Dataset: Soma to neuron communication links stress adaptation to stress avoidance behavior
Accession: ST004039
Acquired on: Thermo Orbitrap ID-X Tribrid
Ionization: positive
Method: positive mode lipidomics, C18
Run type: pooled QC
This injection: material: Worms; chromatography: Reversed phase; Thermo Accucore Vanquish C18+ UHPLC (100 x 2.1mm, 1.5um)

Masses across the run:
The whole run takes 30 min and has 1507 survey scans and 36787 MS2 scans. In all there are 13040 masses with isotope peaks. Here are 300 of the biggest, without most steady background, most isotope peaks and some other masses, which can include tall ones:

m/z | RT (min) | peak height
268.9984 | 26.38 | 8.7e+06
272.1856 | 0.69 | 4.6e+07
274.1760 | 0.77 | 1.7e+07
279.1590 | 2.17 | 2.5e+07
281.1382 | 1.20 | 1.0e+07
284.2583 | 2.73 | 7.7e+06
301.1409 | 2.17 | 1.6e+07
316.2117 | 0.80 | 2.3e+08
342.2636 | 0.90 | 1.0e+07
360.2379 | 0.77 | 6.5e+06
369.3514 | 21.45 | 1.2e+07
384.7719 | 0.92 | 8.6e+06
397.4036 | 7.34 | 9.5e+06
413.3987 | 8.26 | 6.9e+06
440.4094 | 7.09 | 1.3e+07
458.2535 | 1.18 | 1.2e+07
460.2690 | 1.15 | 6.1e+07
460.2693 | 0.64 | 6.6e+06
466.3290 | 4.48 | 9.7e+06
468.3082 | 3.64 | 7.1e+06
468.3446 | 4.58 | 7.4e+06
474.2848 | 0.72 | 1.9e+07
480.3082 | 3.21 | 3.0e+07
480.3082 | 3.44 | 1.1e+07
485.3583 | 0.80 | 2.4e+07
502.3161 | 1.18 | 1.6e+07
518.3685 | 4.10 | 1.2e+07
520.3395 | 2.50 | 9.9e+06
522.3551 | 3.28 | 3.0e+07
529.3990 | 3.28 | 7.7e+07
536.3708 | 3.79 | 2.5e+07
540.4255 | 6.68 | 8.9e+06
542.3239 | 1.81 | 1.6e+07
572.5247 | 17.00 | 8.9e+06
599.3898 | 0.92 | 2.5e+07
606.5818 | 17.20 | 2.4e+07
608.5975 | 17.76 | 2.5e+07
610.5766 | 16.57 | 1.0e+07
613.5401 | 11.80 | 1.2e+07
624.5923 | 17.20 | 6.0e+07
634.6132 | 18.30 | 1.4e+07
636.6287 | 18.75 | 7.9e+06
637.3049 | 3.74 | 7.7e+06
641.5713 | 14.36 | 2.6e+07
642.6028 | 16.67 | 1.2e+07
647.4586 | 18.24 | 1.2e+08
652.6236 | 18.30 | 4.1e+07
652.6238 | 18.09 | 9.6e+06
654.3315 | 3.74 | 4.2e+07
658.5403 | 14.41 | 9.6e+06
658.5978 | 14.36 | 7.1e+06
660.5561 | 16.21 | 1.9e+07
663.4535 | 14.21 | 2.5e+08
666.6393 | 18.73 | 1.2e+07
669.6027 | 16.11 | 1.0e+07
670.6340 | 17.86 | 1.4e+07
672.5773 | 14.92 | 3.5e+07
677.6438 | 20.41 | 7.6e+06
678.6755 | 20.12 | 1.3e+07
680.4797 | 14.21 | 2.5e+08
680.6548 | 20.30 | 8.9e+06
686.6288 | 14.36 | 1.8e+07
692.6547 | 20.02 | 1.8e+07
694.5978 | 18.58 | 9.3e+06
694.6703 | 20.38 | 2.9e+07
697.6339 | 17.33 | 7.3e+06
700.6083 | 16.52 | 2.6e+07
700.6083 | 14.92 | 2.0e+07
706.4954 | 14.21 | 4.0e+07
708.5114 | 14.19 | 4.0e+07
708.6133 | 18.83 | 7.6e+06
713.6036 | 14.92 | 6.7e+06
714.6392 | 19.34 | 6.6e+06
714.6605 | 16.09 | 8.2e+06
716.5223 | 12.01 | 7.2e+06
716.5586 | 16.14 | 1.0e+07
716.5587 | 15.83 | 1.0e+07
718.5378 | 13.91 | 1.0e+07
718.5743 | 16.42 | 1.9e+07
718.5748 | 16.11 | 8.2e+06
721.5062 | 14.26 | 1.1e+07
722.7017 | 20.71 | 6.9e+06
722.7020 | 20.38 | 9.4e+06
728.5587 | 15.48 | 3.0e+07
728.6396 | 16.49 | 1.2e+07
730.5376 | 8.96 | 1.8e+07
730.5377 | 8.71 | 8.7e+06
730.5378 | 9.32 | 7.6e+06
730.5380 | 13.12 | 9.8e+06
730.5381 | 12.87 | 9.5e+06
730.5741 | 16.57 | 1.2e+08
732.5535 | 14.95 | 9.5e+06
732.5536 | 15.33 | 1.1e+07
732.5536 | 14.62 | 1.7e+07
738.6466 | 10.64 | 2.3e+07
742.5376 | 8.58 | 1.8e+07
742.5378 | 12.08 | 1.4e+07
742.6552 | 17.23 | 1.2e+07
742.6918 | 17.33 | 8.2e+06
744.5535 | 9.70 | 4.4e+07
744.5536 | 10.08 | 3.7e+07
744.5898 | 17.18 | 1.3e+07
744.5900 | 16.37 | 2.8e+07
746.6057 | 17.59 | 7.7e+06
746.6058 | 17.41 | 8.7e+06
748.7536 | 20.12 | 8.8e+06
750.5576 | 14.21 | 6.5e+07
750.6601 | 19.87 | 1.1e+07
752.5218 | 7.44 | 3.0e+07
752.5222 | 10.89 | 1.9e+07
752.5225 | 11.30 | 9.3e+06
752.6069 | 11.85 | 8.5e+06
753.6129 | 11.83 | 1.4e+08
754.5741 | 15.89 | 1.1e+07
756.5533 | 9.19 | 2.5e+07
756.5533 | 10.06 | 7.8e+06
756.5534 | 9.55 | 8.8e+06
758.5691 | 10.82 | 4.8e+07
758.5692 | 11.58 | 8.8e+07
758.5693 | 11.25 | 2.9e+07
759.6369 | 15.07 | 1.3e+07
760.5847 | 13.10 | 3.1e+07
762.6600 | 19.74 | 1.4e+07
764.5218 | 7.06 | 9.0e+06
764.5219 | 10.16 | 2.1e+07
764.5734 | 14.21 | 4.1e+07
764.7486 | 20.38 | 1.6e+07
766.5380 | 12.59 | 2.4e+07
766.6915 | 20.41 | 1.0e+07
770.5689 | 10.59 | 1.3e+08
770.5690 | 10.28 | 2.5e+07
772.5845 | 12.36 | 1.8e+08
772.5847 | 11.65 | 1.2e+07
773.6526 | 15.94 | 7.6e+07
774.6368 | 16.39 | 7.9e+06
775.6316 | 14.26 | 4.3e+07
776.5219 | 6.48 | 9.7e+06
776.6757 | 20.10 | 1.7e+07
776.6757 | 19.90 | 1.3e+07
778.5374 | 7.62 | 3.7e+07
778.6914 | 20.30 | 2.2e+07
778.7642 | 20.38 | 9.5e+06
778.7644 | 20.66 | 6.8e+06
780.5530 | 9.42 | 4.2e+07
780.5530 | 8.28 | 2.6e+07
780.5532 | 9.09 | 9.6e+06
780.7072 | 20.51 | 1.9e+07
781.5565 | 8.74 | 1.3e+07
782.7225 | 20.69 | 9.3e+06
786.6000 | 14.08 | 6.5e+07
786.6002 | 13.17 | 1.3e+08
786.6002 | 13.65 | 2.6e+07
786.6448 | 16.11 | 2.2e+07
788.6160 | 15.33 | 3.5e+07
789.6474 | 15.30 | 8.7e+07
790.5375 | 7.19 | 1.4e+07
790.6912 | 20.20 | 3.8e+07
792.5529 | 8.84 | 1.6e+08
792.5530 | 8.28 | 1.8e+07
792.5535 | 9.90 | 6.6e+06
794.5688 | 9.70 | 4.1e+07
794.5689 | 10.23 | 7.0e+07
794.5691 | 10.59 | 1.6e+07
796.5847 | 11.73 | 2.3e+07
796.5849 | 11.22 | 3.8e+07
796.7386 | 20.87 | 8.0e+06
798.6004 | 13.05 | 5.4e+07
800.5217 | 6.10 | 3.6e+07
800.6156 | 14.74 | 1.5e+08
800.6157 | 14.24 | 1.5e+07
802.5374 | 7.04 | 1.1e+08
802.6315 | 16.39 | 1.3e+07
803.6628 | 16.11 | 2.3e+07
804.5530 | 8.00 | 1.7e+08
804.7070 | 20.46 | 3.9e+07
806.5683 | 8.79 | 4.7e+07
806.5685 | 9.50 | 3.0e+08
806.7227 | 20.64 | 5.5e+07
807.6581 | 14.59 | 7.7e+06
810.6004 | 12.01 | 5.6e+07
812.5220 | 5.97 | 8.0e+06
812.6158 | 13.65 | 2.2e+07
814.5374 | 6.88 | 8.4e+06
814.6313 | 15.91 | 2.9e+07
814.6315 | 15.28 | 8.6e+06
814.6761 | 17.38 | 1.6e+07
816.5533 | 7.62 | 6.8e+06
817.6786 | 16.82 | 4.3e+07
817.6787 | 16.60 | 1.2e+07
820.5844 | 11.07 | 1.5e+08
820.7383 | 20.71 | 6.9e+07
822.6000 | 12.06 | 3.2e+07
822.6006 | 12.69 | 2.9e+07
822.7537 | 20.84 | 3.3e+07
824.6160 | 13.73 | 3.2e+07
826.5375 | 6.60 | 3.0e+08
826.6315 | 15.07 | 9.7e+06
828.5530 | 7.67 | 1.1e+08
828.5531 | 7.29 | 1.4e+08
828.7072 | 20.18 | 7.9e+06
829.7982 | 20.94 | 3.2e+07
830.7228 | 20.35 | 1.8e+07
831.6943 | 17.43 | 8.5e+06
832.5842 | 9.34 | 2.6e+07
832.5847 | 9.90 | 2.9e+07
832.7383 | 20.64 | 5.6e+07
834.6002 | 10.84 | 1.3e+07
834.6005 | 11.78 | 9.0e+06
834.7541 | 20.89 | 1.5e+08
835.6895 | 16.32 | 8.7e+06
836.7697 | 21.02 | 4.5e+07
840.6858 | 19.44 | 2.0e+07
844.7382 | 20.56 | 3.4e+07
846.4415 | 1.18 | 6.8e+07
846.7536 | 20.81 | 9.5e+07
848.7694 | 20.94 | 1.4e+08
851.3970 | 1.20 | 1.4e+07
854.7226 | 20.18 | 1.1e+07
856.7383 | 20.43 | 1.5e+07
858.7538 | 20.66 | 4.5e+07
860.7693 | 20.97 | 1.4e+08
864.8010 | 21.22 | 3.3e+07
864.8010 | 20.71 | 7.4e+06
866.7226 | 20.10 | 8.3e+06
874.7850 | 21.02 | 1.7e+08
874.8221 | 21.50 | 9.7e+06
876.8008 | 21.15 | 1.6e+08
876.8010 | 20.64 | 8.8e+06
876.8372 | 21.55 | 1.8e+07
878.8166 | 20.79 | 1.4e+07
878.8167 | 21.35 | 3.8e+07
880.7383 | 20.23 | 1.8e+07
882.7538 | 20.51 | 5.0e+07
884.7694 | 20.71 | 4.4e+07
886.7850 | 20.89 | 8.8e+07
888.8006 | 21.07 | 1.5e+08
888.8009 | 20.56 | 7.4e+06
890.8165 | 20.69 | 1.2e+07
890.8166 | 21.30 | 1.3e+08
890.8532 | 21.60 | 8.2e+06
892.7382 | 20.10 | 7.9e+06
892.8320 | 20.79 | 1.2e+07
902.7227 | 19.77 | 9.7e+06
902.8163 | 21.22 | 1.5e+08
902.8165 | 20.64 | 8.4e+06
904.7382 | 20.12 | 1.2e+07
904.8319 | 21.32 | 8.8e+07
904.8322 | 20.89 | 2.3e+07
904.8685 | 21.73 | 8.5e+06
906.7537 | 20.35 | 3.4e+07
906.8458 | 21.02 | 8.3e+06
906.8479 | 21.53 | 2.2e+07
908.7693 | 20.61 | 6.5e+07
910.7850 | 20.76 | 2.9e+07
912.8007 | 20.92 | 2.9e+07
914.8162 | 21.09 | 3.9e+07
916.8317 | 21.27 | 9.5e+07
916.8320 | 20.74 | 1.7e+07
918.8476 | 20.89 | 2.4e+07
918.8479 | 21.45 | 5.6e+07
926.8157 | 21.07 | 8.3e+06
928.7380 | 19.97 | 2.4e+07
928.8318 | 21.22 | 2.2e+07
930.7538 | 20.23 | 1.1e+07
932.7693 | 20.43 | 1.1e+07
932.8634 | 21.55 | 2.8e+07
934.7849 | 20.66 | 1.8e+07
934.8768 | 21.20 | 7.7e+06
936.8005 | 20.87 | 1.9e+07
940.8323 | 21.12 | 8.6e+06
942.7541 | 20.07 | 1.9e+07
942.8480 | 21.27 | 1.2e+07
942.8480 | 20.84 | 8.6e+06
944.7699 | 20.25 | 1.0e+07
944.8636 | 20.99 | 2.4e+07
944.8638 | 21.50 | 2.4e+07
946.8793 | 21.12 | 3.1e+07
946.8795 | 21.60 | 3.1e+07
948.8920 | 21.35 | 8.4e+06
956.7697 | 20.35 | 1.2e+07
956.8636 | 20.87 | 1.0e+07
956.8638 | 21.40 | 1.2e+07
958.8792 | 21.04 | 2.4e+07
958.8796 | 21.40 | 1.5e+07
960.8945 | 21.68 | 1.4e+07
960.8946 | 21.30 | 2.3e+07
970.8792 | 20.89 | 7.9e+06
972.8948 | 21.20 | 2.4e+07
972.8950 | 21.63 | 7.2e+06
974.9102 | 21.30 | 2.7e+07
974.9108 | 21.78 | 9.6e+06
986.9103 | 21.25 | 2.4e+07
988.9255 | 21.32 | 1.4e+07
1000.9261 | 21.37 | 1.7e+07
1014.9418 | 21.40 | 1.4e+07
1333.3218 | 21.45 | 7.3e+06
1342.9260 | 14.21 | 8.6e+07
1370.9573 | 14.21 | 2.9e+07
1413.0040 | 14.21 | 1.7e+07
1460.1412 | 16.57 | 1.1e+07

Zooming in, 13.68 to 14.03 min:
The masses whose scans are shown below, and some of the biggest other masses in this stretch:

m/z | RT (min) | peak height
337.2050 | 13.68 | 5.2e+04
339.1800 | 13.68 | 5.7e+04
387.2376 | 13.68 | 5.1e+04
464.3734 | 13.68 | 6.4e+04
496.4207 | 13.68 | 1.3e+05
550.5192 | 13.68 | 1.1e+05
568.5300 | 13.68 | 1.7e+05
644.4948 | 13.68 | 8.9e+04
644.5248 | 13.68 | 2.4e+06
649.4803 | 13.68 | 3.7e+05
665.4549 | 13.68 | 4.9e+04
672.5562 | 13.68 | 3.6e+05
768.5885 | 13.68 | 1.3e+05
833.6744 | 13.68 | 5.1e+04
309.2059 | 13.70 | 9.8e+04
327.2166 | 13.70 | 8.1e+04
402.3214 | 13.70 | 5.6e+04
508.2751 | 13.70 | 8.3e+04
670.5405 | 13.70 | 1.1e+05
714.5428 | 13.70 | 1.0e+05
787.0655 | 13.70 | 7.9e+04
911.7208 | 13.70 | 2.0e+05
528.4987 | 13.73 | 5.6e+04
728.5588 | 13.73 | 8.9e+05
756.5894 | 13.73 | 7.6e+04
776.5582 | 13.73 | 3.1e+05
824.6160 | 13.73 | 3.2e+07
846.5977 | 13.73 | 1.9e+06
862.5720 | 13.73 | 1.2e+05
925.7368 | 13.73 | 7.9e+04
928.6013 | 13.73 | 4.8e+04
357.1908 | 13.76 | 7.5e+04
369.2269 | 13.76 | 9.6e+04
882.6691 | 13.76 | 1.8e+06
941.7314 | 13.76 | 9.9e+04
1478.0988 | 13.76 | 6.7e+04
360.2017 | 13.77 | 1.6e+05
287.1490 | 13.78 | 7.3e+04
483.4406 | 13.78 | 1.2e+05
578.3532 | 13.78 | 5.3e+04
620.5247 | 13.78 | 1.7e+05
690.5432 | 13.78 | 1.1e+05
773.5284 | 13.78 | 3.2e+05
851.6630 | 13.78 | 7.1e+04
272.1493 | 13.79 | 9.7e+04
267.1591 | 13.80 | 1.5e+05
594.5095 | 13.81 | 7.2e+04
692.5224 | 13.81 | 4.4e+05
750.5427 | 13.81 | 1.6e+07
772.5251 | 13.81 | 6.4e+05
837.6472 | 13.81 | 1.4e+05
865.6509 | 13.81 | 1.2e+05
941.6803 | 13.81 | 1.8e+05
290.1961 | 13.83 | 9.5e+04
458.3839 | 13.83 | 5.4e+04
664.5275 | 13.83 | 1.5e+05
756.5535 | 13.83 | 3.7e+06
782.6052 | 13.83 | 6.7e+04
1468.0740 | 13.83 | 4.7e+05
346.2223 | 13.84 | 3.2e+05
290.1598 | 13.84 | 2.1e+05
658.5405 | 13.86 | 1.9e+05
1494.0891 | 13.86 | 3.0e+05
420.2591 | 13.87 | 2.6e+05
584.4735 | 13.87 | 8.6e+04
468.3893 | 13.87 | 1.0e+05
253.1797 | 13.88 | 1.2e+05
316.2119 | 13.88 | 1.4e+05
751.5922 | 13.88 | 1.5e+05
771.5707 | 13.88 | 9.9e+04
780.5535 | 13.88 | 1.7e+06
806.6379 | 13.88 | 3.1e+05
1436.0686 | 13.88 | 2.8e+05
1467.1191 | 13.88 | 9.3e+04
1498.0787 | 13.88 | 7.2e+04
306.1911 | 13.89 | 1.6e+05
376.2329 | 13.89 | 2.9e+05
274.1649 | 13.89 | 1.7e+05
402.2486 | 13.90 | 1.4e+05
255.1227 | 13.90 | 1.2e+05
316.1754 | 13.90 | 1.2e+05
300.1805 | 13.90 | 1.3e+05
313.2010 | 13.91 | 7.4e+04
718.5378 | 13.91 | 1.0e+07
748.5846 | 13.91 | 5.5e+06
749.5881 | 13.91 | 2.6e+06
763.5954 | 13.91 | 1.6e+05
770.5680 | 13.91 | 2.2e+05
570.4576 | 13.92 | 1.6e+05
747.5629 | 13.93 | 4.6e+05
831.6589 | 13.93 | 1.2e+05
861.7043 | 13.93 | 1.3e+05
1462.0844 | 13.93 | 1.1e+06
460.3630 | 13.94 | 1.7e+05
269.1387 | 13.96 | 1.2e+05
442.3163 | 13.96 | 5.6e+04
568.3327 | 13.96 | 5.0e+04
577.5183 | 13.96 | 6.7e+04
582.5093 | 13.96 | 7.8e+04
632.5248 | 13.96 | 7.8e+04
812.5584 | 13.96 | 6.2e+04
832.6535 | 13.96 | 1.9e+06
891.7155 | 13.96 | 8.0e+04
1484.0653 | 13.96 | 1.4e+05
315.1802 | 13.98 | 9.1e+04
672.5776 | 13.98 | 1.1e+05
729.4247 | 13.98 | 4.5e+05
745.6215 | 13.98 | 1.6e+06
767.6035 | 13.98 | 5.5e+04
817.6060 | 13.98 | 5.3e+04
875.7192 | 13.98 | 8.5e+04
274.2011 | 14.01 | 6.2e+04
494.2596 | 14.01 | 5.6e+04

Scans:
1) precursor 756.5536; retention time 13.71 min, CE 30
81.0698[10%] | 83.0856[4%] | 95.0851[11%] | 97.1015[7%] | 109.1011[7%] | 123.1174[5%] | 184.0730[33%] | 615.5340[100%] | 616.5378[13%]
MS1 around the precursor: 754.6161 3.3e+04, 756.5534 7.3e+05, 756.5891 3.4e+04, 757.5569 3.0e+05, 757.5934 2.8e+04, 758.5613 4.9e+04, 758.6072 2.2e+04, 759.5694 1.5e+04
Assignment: Composition C42H79NO8P+; not identified further. Estimated probability 1.00. Likely class: Glycerophospholipids.
Assigned peaks:
- 81.0698 C6H9+
- 83.0856 C6H11+
- 95.0851 C7H11+
- 97.1015 C7H13+
- 109.1011 C8H13+
- 123.1174 C9H15+
- 184.0730 C5H15NO4P+
- 615.5340 C40H71O4+ loss of C2H8NO4P

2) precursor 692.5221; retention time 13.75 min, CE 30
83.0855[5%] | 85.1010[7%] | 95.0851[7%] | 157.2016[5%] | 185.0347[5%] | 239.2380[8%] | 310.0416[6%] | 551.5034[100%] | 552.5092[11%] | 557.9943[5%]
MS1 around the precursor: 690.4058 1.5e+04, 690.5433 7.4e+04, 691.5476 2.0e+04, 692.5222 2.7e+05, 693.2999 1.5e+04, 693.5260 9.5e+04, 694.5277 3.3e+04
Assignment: phosphatidylethanolamine; PE 32:0; C37H74NO8P; [M+H]+. Sum composition; the individual chains are not resolved.
Assigned peaks:
- 83.0855 C6H11+
- 85.1010 C6H13+
- 95.0851 C7H11+
- 551.5034 C35H67O4+ loss of C2H8NO4P

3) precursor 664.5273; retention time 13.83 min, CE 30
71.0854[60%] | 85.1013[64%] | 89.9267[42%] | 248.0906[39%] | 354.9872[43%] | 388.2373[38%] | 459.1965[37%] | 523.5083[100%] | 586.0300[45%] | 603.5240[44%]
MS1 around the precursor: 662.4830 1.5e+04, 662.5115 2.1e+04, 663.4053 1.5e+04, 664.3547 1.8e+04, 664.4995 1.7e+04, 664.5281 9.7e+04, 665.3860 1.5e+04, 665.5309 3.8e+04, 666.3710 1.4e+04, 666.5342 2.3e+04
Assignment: Ion formula probably C36H75NO7P+.

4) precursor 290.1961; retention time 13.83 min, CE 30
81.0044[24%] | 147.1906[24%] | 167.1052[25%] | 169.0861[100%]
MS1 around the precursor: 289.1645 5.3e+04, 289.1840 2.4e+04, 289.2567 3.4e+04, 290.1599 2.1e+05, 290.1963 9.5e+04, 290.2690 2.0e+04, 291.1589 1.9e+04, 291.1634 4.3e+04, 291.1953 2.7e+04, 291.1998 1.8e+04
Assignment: Ion formula probably C14H28NO5+. This scan alone may not settle the call. Some main peaks are unassigned, so the spectrum may be mixed. The spectrum may be mixed.

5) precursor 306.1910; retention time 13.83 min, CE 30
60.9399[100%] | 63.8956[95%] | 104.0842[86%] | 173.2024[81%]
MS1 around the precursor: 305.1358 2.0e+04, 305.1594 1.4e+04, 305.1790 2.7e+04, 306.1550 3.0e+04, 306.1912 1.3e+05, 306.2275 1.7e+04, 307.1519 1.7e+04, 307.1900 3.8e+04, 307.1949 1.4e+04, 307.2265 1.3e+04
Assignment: Ion formula probably C14H28NO6+. This scan alone may not settle the call. Some main peaks are unassigned, so the spectrum may be mixed.

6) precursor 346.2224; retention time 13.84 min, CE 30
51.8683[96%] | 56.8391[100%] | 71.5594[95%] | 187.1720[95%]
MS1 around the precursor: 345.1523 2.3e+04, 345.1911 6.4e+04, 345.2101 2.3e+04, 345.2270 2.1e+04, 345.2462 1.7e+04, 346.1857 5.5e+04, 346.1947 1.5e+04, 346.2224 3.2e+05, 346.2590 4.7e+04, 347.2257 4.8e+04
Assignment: Ion formula probably C17H32NO6+. This scan alone may not settle the call. Some main peaks are unassigned, so the spectrum may be mixed.

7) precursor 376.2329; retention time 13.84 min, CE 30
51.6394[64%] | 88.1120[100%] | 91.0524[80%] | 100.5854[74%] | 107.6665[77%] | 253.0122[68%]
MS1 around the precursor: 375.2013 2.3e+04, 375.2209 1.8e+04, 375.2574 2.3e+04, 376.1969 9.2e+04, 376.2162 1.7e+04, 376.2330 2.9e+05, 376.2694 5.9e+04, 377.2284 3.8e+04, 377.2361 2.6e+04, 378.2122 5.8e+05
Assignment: Ion formula probably C18H34NO7+. This scan alone may not settle the call. Some main peaks are unassigned, so the spectrum may be mixed.

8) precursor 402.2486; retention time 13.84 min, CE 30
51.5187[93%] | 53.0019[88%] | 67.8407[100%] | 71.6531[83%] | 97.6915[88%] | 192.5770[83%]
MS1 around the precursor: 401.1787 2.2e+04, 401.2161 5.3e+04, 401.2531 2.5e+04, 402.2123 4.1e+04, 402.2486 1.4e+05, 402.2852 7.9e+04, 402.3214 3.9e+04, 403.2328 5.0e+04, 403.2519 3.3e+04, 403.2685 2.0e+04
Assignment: Ion formula probably C20H36NO7+. Another ion of the same compound would help confirm this. Some main peaks are unassigned, so the spectrum may be mixed. The spectrum may be mixed.

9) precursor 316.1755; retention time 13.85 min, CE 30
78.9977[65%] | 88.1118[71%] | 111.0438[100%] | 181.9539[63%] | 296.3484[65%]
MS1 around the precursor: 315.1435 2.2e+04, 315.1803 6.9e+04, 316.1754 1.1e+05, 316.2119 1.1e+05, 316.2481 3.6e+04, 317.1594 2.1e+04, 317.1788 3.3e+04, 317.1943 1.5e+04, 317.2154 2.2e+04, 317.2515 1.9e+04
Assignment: Ion formula probably C15H26NO6+. This scan alone may not settle the call. Some main peaks are unassigned, so the spectrum may be mixed. The spectrum may be mixed.

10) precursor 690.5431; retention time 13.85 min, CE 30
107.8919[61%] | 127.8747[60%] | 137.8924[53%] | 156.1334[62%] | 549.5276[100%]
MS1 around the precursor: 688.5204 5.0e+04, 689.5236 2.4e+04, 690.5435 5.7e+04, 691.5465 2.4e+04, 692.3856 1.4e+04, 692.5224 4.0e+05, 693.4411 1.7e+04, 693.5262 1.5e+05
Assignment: Ion formula probably C38H77NO7P+. Some main peaks are unassigned, so the spectrum may be mixed.

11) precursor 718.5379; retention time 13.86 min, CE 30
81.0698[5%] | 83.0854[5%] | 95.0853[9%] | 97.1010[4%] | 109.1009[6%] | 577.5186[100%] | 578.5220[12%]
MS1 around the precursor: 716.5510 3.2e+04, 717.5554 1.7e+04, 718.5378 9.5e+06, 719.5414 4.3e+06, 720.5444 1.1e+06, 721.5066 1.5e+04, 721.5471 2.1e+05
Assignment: Lipid: PE 34:1 (C39H76NO8P, [M+H]+). Sum composition; the individual chains are not resolved.
Assigned peaks:
- 81.0698 C6H9+
- 83.0854 C6H11+
- 95.0853 C7H11+
- 97.1010 C7H13+
- 109.1009 C8H13+
- 577.5186 C37H69O4+ loss of C2H8NO4P

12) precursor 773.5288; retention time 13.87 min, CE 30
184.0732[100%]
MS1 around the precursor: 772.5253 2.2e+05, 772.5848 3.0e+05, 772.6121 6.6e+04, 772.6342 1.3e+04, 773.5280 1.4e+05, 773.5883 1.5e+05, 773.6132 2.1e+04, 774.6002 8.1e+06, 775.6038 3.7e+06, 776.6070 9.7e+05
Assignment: Ion formula probably C43H76NNaO7P+. The selected precursor is its M+1 isotope peak. Estimated probability 0.75. The spectrum may be mixed.

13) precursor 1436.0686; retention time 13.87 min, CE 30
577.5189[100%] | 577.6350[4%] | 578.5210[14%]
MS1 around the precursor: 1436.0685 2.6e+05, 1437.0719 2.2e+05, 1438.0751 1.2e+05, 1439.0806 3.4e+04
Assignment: Appears at about the same time as scan 11, and the two masses fit one molecule, C39H76NO8P, as [M+H]+ there and [2M+H]+ here. That would make the ion C78H153N2O16P2+.

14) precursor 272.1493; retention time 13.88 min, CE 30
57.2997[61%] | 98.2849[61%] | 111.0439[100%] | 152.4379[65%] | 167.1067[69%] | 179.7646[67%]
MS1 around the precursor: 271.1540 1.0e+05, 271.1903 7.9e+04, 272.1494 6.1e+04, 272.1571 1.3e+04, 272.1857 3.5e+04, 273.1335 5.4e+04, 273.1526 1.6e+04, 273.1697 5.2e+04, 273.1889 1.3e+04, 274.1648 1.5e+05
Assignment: Ion formula probably C13H22NO5+. This scan alone may not settle the call. Some main peaks are unassigned, so the spectrum may be mixed.

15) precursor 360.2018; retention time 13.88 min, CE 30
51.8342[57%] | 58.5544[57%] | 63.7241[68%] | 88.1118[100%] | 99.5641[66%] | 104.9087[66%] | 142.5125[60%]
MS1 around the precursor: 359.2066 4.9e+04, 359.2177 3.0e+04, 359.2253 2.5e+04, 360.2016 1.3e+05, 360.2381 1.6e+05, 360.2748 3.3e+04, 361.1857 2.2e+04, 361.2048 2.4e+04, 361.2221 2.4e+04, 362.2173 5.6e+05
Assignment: Ion formula probably C17H30NO7+. Another ion of the same compound would help confirm this. Some main peaks are unassigned, so the spectrum may be mixed. The spectrum may be mixed.

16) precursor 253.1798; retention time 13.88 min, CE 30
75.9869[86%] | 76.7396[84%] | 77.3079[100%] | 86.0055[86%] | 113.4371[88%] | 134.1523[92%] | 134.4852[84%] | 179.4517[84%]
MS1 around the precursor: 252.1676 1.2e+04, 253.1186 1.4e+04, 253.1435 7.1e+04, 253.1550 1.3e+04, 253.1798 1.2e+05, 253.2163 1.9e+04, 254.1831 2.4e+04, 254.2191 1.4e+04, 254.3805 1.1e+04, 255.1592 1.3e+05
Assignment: Ion formula probably C15H25O3+. This scan alone may not settle the call. Some main peaks are unassigned, so the spectrum may be mixed. The spectrum may be mixed.

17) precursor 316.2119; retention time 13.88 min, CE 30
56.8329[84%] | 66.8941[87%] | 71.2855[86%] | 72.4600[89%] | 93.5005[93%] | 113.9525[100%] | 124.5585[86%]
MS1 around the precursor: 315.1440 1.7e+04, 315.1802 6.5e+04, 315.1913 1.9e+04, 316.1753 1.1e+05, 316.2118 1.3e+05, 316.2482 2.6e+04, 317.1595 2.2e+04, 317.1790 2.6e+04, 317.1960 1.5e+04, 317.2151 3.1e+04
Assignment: Composition C16H30NO5+; not identified further. This scan alone may not settle the call. Some main peaks are unassigned, so the spectrum may be mixed. The spectrum may be mixed.

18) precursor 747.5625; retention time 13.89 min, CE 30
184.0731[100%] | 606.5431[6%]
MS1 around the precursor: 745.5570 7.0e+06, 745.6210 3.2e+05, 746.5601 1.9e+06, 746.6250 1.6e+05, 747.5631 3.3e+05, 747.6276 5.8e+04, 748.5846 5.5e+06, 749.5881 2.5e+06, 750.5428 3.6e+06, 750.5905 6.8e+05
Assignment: Ion formula probably C40H80N2O8P+. Another ion of the same compound would help confirm this. Estimated probability 0.60.
Assigned peaks:
- 184.0731 C5H15NO4P+
- 606.5431 C38H72NO4+ loss of C2H8NO4P

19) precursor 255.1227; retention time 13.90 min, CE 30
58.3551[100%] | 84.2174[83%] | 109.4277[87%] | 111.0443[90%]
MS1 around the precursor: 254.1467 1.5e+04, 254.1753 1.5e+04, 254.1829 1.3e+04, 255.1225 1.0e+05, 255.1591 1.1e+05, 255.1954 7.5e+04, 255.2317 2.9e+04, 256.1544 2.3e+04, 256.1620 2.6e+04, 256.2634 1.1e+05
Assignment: Ion formula probably C13H19O5+. This scan alone may not settle the call. Some main peaks are unassigned, so the spectrum may be mixed. The spectrum may be mixed.

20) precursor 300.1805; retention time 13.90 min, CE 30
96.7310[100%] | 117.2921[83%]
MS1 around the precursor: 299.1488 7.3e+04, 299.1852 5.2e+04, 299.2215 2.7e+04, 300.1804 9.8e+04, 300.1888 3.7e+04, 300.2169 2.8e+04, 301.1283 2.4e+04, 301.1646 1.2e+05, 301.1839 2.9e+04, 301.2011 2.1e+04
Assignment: Composition C15H26NO5+; not identified further. Another ion of the same compound would help confirm this. Some main peaks are unassigned, so the spectrum may be mixed.

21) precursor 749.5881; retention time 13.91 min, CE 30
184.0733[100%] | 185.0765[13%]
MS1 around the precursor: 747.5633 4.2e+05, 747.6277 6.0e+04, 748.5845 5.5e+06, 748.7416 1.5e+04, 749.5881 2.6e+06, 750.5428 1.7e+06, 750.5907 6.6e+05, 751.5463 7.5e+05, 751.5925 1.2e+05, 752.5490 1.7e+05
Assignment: Lipid PC 33:0 (C41H82NO8P, [M+H]+); chains and positions are not fixed. The selected precursor is its M+1 isotope peak. Estimated probability 0.92.

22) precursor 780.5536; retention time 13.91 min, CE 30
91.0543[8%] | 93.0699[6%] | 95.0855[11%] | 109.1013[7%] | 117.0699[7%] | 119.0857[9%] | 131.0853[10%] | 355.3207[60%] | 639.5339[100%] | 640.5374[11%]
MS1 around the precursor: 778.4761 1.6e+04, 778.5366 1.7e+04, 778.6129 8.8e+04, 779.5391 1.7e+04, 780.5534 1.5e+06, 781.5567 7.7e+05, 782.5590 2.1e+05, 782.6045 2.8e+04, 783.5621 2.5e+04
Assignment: [M+H]+ of PE 39:5, C44H78NO8P (rule-based lipid annotation).
Assigned peaks:
- 91.0543 C7H7+
- 93.0699 C7H9+
- 95.0855 C7H11+
- 109.1013 C8H13+
- 117.0699 C9H9+
- 119.0857 C9H11+
- 131.0853 C10H11+
- 355.3207 C22H43O3+
- 639.5339 C42H71O4+ loss of C2H8NO4P

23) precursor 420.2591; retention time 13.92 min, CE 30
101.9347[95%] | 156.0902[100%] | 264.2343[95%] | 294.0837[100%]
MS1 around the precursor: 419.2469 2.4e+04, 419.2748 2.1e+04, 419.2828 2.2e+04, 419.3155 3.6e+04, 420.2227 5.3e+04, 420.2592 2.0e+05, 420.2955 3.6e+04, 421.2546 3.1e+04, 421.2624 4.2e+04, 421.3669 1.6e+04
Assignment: Ion formula probably C20H38NO8+. This scan alone may not settle the call. Some main peaks are unassigned, so the spectrum may be mixed.

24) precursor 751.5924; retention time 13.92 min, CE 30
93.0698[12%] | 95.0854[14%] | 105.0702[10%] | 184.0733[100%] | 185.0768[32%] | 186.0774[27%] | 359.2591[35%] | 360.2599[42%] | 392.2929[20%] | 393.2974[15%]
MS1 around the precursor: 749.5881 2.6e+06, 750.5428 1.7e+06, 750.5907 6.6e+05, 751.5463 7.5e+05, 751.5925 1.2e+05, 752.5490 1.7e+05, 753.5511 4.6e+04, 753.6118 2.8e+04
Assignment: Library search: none. No confident formula. By mass alone: 105.0702 C8H9+, 95.0854 C7H11+, 93.0698 C7H9+. The spectrum may be mixed.

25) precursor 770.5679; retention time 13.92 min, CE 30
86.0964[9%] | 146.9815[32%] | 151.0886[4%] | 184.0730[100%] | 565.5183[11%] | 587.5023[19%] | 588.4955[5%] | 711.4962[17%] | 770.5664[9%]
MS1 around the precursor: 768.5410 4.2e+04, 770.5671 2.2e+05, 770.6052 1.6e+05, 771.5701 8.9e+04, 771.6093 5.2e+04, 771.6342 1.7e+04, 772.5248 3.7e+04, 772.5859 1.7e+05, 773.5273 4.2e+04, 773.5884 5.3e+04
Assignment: C43H81NO8P+; most likely C43H80NO8P as [M+H]+. No structure assigned. Estimated probability 0.89. Likely class: Glycerophospholipids. This scan alone may not settle the call.
Assigned peaks:
- 86.0964 C5H12N+
- 184.0730 C5H15NO4P+
- 565.5183 C36H69O4+
- 587.5023 C38H67O4+ loss of C5H14NO4P
- 711.4962 C40H72O8P+ loss of C3H9N
- 770.5664 C43H81NO8P+ precursor

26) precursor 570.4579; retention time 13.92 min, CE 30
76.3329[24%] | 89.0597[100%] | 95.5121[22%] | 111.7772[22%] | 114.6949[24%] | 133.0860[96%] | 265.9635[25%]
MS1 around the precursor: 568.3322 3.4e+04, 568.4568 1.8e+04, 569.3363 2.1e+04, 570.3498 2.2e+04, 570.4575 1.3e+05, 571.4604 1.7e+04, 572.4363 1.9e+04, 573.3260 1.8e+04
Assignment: C29H64NO9+; most likely C29H60O9 as [M+NH4]+. No structure assigned. This scan alone may not settle the call. Estimated probability 0.86.
Chance of each structure for C29H60O9 [M+NH4]+:
- CCCCCCCCCCCCCOCCOCCOCCOCCOCCOCCOCCOCCO: 29%
- CC(C)CCCCCCCCCCOCCOCCOCCOCCOCCOCCOCCOCCO: 4%
- CCCCCCCCCCCCOCC(C)OCCOCCOCCOCCOCCOCCOCCO: 3%
- not listed: 64%
Assigned peaks:
- 89.0597 C4H9O2+
- 133.0860 C6H13O3+

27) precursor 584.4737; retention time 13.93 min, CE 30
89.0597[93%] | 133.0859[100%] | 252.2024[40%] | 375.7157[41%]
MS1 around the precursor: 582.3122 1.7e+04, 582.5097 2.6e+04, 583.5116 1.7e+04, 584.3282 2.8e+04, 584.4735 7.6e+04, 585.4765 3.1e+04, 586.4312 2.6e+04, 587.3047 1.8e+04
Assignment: [M+NH4]+ of C30H62O9; a weak lead is CCCCCCCCCCCCCCOCCOCCOCCOCCOCCOCCOCCOCCO or something close to it. This scan alone may not settle the call. Estimated probability 0.50.
Chance of each structure for C30H62O9 [M+NH4]+:
- CCCCCCCCCCCCCCOCCOCCOCCOCCOCCOCCOCCOCCO: 28%
- CCCCCCCCOCCOCCOCCOCCOCCOCCOCCOCCOCCCCCC: 3%
- CCCCCCCOCCOCCOCCOCCOCCOCCOCCOCCOCCCCCCC: 3%
- not listed: 66%
Assigned peaks:
- 89.0597 C4H9O2+
- 133.0859 C6H13O3+

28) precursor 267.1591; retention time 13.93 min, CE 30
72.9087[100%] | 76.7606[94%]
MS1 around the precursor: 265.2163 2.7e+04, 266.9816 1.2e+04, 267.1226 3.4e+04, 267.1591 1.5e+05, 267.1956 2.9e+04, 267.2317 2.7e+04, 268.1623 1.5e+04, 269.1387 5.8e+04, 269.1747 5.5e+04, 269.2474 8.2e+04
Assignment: Composition C15H23O4+; not identified further. This scan alone may not settle the call. Some main peaks are unassigned, so the spectrum may be mixed.

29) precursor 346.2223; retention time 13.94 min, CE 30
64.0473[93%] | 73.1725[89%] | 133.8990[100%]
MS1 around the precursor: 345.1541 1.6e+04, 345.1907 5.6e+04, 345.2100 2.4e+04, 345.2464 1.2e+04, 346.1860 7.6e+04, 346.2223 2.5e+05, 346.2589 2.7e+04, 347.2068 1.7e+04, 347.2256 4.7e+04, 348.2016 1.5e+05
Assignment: Ion formula probably C17H32NO6+. This scan alone may not settle the call. Some main peaks are unassigned, so the spectrum may be mixed.

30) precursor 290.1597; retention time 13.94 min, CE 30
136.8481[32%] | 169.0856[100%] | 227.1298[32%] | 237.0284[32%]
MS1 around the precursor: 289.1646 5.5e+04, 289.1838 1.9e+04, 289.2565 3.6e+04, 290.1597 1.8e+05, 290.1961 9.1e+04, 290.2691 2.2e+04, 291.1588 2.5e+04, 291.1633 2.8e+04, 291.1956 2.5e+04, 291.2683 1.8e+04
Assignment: Ion formula probably C13H24NO6+. Estimated probability 0.64.
Chance of each structure for C13H23NO6 [M+H]+:
- diethyl 2-[(2S)-4-methyl-1-nitropentan-2-yl]propanedioate, CCOC(=O)C(C(=O)OCC)C(CC(C)C)C[N+](=O)[O-]: 18%
- not listed: 82%
Assigned peaks:
- 169.0856 C9H13O3+ loss of C4H11NO3

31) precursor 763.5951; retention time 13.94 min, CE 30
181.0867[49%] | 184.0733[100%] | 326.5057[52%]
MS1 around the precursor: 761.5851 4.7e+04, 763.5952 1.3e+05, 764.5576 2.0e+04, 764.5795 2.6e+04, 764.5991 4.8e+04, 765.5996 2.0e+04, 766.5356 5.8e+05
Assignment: Tentatively the lipid PC 33:1 (C41H80NO8P, [M+NH4]+). This scan alone may not settle the call. Estimated probability 0.67.
Assigned peaks:
- 184.0733 C5H15NO4P+

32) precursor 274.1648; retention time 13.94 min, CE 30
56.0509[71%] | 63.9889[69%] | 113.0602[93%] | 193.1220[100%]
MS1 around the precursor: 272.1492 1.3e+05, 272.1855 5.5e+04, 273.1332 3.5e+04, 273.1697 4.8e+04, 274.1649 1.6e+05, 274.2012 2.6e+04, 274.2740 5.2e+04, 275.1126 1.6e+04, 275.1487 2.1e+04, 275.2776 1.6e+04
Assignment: Composition C13H24NO5+; not identified further. This scan alone may not settle the call. Estimated probability 0.95.
Assigned peaks:
- 113.0602 C6H9O2+ loss of C7H15NO3
- 193.1220 C12H17O2+

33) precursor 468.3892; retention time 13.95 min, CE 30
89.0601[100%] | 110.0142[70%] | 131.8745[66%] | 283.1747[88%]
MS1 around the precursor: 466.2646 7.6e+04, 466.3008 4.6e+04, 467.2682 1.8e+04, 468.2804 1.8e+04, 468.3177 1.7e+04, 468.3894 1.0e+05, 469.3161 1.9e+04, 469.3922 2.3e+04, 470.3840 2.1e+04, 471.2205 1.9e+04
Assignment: Ion formula probably C24H54NO7+. Estimated probability 0.62.
Chance of each structure for C24H50O7 [M+NH4]+:
- Hexaethylene glycol monododecyl ether, CCCCCCCCCCCCOCCOCCOCCOCCOCCOCCO: 30%
- not listed: 70%
Assigned peaks:
- 283.1747 C12H27O7+ loss of C12H27N

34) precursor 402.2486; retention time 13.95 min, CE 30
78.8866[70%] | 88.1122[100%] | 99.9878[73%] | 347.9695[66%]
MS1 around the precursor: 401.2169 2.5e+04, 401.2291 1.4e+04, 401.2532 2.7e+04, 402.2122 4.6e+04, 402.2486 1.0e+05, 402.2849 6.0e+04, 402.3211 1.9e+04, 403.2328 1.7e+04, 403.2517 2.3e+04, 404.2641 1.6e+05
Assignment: Ion formula probably C20H36NO7+. Another ion of the same compound would help confirm this. Some main peaks are unassigned, so the spectrum may be mixed. The spectrum may be mixed.

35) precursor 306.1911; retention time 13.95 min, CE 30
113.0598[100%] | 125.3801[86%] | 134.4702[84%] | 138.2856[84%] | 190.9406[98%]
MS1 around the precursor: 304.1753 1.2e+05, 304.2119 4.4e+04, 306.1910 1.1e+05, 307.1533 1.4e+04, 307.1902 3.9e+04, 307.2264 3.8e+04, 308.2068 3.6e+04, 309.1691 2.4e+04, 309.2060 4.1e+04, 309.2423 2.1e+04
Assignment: Ion formula probably C14H28NO6+. This scan alone may not settle the call. Some main peaks are unassigned, so the spectrum may be mixed.

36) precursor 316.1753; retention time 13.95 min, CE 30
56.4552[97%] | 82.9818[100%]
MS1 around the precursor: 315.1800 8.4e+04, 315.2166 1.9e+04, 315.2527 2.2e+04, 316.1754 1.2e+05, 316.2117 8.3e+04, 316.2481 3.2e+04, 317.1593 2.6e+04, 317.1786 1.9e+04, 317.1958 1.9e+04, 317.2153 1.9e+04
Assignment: Ion formula probably C15H26NO6+. This scan alone may not settle the call. Some main peaks are unassigned, so the spectrum may be mixed.

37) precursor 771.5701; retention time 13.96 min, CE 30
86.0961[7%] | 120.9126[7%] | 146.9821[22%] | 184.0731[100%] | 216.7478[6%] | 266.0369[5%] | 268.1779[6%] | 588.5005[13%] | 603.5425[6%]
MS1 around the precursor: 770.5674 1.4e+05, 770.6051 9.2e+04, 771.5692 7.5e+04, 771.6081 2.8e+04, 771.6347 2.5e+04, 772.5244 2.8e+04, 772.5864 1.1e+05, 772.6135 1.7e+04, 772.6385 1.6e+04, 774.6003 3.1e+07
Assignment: Ion formula probably C43H81NO8P+.

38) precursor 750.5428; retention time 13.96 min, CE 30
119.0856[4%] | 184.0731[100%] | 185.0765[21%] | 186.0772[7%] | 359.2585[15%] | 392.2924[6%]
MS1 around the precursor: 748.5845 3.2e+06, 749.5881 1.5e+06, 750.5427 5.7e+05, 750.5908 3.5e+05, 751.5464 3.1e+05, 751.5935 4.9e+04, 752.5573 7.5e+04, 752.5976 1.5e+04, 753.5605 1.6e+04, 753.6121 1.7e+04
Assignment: Ion formula probably C43H77NO7P+. Estimated probability 0.82. Likely class: Glycerophospholipids.
Assigned peaks:
- 119.0856 C9H11+
- 184.0731 C5H15NO4P+
- 392.2924 C20H43NO4P+

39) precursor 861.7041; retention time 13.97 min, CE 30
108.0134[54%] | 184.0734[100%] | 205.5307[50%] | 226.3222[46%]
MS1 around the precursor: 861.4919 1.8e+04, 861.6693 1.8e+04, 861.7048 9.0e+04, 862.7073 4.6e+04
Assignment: Ion formula probably C48H98N2O8P+. This scan alone may not settle the call.

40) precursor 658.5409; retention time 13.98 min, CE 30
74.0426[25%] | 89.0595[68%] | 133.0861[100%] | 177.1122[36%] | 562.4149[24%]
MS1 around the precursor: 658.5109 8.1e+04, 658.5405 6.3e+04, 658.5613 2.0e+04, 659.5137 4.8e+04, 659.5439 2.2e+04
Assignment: Ion formula probably C41H72NO5+. The spectrum may be mixed.

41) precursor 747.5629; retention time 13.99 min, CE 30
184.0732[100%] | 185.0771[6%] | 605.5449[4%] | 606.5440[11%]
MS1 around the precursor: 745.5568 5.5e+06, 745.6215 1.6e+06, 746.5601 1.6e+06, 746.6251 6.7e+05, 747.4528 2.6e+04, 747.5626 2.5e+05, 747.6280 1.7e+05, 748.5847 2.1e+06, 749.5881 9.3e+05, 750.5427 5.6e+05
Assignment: Ion formula probably C40H80N2O8P+. Another ion of the same compound would help confirm this. Estimated probability 0.70.
Assigned peaks:
- 184.0732 C5H15NO4P+
- 606.5440 C38H72NO4+ loss of C2H8NO4P

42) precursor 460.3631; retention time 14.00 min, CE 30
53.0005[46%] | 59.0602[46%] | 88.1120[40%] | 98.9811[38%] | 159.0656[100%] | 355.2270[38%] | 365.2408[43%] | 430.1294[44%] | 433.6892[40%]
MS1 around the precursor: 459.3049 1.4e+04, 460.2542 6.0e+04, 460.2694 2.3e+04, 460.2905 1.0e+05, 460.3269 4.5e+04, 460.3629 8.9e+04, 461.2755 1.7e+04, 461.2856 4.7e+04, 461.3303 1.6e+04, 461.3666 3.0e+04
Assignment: Composition C25H50NO6+; not identified further. This scan alone may not settle the call. Some main peaks are unassigned, so the spectrum may be mixed. The spectrum may be mixed.

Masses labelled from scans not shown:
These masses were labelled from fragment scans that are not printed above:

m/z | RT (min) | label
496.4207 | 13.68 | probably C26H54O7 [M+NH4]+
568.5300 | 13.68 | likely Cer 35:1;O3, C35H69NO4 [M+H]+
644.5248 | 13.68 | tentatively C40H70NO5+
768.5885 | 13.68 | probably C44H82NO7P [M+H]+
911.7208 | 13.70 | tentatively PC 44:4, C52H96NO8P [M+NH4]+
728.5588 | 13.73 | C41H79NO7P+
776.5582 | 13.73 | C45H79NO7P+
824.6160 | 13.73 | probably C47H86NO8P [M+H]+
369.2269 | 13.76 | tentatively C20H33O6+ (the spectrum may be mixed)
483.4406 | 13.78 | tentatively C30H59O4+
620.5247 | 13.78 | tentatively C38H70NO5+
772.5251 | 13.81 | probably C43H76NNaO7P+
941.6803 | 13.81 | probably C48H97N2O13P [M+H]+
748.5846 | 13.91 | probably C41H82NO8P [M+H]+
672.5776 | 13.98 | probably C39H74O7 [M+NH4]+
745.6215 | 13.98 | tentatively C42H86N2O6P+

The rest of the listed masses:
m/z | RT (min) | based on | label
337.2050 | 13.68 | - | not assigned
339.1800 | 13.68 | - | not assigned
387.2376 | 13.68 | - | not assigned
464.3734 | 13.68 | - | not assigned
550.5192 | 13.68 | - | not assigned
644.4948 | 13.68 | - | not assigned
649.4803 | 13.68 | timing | probably [M+Na]+ of the molecule that gives 644.5248 (tentatively C40H66O5)
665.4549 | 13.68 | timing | probably [M+K]+ of the molecule that gives 644.5248 (tentatively C40H66O5)
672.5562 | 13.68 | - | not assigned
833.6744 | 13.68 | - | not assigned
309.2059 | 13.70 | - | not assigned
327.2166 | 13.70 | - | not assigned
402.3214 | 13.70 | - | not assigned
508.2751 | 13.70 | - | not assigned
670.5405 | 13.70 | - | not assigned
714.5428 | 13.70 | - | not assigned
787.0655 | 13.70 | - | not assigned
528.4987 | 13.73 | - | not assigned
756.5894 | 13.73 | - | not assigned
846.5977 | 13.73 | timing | probably [M+Na]+ of the molecule that gives 824.6160 (C47H86NO8P)
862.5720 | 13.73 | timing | probably [M+K]+ of the molecule that gives 824.6160 (C47H86NO8P)
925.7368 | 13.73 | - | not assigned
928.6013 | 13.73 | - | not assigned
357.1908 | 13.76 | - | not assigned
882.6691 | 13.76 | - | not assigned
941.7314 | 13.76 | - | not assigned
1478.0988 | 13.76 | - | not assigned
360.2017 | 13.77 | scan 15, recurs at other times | tentatively C17H30NO7+ (the spectrum may be mixed) (perhaps background, or a peak's tail)
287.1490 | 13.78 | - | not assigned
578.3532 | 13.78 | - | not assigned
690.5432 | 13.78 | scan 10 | tentatively C38H77NO7P+ (the spectrum may be mixed)
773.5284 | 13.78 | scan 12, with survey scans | probably an isotope peak of 772.5251
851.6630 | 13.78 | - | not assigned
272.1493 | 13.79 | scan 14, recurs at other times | tentatively C13H22NO5+ (the spectrum may be mixed) (perhaps background, or a peak's tail)
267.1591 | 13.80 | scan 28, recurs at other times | probably C15H23O4+ (the spectrum may be mixed) (perhaps background, or a peak's tail)
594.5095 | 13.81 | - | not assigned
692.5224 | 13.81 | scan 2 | PE 32:0, C37H74NO8P [M+H]+
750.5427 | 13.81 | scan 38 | tentatively C43H77NO7P+
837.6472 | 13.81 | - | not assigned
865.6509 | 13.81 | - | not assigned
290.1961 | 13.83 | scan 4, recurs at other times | tentatively C14H28NO5+ (the spectrum may be mixed) (perhaps background, or a peak's tail)
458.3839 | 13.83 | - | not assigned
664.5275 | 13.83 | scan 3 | tentatively C36H75NO7P+
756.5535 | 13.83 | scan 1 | C42H79NO8P+
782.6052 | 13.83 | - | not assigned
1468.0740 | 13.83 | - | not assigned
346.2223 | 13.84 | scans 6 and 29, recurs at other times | tentatively C17H32NO6+ (the spectrum may be mixed) (perhaps background, or a peak's tail)
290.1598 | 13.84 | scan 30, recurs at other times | tentatively C13H24NO6+ (perhaps background, or a peak's tail)
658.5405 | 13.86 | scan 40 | tentatively C41H72NO5+ (the spectrum may be mixed)
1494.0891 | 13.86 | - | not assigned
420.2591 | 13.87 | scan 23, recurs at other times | tentatively C20H38NO8+ (the spectrum may be mixed) (perhaps background, or a peak's tail)
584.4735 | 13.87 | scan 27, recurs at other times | tentatively CCCCCCCCCCCCCCOCCOCCOCCOCCOCCOCCOCCOCCO or an isomer, C30H62O9 [M+NH4]+, usually a lab contaminant (perhaps background, or a peak's tail)
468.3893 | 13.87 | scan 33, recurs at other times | tentatively C24H54NO7+ (perhaps background, or a peak's tail)
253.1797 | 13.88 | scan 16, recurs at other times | tentatively C15H25O3+ (the spectrum may be mixed) (perhaps background, or a peak's tail)
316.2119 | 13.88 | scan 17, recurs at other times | probably C16H30NO5+ (the spectrum may be mixed) (perhaps background, or a peak's tail)
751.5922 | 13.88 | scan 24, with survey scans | probably an isotope peak of 748.5846
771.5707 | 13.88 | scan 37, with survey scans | probably an isotope peak of 770.5680
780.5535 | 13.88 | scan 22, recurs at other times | PE 39:5, C44H78NO8P [M+H]+ (perhaps background, or a peak's tail)
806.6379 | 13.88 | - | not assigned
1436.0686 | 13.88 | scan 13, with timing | probably [2M+H]+ of the molecule that gives 718.5378 (PE 34:1)
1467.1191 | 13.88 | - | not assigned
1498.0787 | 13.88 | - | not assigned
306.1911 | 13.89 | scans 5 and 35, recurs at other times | tentatively C14H28NO6+ (the spectrum may be mixed) (perhaps background, or a peak's tail)
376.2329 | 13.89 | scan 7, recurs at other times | tentatively C18H34NO7+ (the spectrum may be mixed) (perhaps background, or a peak's tail)
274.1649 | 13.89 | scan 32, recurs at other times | probably C13H24NO5+ (perhaps background, or a peak's tail)
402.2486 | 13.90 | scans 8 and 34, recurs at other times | tentatively C20H36NO7+ (the spectrum may be mixed) (perhaps background, or a peak's tail)
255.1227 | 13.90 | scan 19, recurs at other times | tentatively C13H19O5+ (the spectrum may be mixed) (perhaps background, or a peak's tail)
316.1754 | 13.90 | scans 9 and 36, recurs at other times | tentatively C15H26NO6+ (the spectrum may be mixed) (perhaps background, or a peak's tail)
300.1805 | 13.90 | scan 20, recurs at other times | probably C15H26NO5+ (the spectrum may be mixed) (perhaps background, or a peak's tail)
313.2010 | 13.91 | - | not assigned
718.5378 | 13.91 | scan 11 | PE 34:1, C39H76NO8P [M+H]+
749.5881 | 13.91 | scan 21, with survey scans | probably an isotope peak of 748.5846
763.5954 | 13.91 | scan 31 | tentatively PC 33:1, C41H80NO8P [M+NH4]+
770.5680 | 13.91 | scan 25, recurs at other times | probably C43H80NO8P [M+H]+ (perhaps background, or a peak's tail)
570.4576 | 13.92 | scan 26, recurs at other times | probably C29H60O9 [M+NH4]+ (perhaps background, or a peak's tail)
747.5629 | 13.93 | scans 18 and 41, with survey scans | probably an isotope peak of 744.5535, and not the ion that its scan alone suggests
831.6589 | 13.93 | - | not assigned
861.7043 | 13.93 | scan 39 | tentatively C48H98N2O8P+
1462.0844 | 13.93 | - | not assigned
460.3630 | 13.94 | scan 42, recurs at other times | probably C25H50NO6+ (the spectrum may be mixed) (perhaps background, or a peak's tail)
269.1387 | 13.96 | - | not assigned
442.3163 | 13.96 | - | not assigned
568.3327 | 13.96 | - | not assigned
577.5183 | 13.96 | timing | probably an in-source fragment of the molecule that gives 718.5378 (PE 34:1)
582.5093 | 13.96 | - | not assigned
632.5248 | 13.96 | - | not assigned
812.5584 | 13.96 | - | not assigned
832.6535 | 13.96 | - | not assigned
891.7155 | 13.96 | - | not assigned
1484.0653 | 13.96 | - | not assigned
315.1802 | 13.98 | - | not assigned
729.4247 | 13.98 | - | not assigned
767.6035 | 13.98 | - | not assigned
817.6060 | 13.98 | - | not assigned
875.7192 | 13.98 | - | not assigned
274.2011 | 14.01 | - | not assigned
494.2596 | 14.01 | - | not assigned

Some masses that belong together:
- At 13.68 min, 3 masses probably come from one molecule, C40H66O5: 644.5248 [M+NH4]+, 649.4803 [M+Na]+ and 665.4549 [M+K]+.
- At 13.73 min, 3 masses probably come from one molecule, C47H86NO8P: 824.6160 [M+H]+, 846.5977 [M+Na]+ and 862.5720 [M+K]+.
- At 13.91 min, 3 masses probably come from one molecule, PE 34:1 (C39H76NO8P): 718.5378 [M+H]+, 1436.0686 [2M+H]+ and 577.5183 fragment.